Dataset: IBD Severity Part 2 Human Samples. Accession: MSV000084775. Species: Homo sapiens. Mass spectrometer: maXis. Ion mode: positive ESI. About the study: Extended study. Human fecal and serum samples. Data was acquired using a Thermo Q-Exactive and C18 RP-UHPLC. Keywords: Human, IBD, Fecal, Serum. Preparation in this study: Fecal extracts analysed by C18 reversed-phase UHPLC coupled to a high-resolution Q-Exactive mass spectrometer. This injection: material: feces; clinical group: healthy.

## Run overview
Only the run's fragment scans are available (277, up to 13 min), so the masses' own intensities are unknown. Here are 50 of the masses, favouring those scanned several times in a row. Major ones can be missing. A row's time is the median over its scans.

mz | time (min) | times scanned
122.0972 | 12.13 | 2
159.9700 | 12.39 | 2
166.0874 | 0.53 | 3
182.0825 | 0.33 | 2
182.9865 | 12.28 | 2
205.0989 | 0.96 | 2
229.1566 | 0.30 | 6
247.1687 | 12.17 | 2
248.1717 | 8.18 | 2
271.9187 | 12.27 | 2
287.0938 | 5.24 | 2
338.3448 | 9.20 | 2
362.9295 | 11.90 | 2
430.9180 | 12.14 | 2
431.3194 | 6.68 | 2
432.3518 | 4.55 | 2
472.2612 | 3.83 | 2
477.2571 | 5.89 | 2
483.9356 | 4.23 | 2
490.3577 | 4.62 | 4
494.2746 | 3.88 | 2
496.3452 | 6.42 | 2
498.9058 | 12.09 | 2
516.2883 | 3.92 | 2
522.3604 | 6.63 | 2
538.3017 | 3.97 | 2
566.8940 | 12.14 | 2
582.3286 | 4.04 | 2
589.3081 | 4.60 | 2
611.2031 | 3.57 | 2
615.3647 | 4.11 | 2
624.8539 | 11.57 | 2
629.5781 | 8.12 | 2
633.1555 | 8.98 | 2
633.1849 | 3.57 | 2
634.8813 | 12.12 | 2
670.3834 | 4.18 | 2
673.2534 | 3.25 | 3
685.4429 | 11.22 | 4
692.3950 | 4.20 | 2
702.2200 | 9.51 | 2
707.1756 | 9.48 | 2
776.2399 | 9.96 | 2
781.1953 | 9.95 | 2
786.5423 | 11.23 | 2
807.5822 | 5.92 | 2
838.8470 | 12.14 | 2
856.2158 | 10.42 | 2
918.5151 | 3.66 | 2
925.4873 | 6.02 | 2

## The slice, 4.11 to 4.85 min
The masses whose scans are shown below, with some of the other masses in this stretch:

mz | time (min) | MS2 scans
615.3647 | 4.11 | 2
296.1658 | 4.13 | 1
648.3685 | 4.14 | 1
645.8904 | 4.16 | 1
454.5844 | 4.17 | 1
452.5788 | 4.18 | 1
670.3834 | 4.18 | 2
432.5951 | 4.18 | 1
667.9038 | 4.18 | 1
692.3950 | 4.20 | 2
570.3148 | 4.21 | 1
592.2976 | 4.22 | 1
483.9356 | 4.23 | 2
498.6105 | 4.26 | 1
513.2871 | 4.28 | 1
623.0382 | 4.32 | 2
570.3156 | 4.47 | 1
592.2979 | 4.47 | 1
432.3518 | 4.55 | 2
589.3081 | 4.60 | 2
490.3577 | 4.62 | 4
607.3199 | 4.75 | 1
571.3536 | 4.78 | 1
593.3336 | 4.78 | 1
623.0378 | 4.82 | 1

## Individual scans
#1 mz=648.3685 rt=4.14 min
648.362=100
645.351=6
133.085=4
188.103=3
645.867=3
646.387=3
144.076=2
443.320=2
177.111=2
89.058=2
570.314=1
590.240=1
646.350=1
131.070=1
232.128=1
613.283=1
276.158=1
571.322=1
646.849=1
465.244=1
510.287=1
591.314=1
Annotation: Neutral losses: C6H6 to 570.314. Small ions: 144.076 C5H10N3O2+. No formula scored well. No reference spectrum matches.

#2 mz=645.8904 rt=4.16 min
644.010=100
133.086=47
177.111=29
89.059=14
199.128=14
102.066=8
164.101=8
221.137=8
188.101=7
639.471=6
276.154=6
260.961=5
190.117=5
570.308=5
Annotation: Small ions: 133.086 C6H13O3+, 102.066 C3H8N3O+, 89.059 C4H9O2+. No formula scored well. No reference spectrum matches.

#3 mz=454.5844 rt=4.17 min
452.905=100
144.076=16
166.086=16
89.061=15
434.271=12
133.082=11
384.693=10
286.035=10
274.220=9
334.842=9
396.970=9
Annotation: Small ions: 166.086 C9H12NO2+, 144.076 C5H10N3O2+. No formula scored well. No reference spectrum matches.

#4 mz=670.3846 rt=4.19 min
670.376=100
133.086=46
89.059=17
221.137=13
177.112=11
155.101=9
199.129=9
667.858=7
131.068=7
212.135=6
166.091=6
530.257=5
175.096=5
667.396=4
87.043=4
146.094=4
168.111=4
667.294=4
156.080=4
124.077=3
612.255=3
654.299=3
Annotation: Small ions: 156.080 C11H10N+, 89.059 C4H9O2+. No formula scored well. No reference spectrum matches.

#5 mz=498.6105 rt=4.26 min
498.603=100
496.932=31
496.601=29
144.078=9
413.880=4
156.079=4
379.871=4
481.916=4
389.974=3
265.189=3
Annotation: Likely inorganic or metal-containing ion. Confidence 0.65.

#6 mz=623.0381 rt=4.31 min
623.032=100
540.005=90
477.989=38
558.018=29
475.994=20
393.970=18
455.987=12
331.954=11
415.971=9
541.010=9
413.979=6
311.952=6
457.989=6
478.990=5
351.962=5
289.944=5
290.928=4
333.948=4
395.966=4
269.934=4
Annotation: Likely inorganic or metal-containing ion. This scan alone may not settle the call. Confidence 0.78.

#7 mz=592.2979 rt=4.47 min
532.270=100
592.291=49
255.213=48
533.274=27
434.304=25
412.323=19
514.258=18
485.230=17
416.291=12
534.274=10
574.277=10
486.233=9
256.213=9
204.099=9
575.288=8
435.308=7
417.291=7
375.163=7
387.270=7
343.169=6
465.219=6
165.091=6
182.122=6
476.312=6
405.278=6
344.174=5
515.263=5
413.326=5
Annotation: C29H47NNaO8S+; most likely C29H47NO8S as [M+Na]+. No structure assigned. Confidence 0.82.
Peaks: 165.091 C10H13O2+; 204.099 C10H15NNaO2+; 255.213 C16H31S+; 343.169 C19H28NaO2S+; 485.230 C26H38NaO5S+; 514.258 C27H41NNaO5S+ (C2H6O3 lost); 592.291 C29H47NNaO8S+ (precursor)

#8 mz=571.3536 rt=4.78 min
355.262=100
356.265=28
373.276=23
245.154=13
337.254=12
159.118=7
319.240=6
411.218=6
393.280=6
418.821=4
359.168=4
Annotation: Ion formula C30H51O10+; adduct and structure open. This scan alone may not settle the call. Much of the strong signal is not assigned to this ion.

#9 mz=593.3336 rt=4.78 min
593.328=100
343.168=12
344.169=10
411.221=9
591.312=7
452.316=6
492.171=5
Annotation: Tentative composition C30H50NaO10+. Another ion of the same compound would help confirm this.

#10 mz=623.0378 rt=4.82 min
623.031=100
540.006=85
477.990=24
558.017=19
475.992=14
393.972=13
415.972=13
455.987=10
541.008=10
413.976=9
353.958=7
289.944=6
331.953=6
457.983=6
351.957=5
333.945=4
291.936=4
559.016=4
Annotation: Likely inorganic or metal-containing ion. This scan alone may not settle the call. Confidence 0.78.

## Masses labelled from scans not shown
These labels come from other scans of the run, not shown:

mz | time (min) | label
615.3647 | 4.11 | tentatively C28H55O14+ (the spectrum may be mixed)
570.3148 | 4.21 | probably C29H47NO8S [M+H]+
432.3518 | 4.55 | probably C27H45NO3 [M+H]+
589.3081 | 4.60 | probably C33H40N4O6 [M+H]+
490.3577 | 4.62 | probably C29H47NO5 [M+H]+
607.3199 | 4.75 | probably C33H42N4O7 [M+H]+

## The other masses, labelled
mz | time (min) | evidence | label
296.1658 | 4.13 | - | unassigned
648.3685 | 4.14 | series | probably a PEG-type polymer or detergent, one of a series 44.026 Da apart in neutral mass
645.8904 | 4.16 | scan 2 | unassigned
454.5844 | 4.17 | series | probably a PEG-type polymer or detergent, one of a series 44.026 Da apart in neutral mass
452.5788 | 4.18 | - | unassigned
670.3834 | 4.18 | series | probably a PEG-type polymer or detergent, one of a series 44.026 Da apart in neutral mass
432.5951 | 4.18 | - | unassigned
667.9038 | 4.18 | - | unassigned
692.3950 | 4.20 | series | probably a PEG-type polymer or detergent, one of a series 44.026 Da apart in neutral mass
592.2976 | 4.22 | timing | probably [M+Na]+ of the molecule that gives 570.3148 (C29H47NO8S)
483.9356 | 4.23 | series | probably a PEG-type polymer or detergent, one of a series 44.026 Da apart in neutral mass
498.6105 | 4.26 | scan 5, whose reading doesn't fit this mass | probably a PEG-type polymer or detergent, one of a series 44.026 Da apart in neutral mass
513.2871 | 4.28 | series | probably a PEG-type polymer or detergent, one of a series 44.026 Da apart in neutral mass
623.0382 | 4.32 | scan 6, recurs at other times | probably an inorganic or metal-containing ion (perhaps background, or a peak's tail)
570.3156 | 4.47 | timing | probably [M+H]+ of the molecule that gives 592.2979 (C29H47NO8S)
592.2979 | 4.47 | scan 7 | probably C29H47NO8S [M+Na]+
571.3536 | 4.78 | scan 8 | probably C30H51O10+ (the spectrum may be mixed)
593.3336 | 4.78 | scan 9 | tentatively C30H50NaO10+
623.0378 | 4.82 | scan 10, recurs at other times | probably an inorganic or metal-containing ion (perhaps background, or a peak's tail)

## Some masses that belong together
- At 4.21 min, 2 masses probably come from one molecule, C29H47NO8S: 570.3148 [M+H]+ and 592.2976 [M+Na]+.
- At 4.47 min, 2 masses probably come from one molecule, C29H47NO8S: 592.2979 [M+Na]+ and 570.3156 [M+H]+.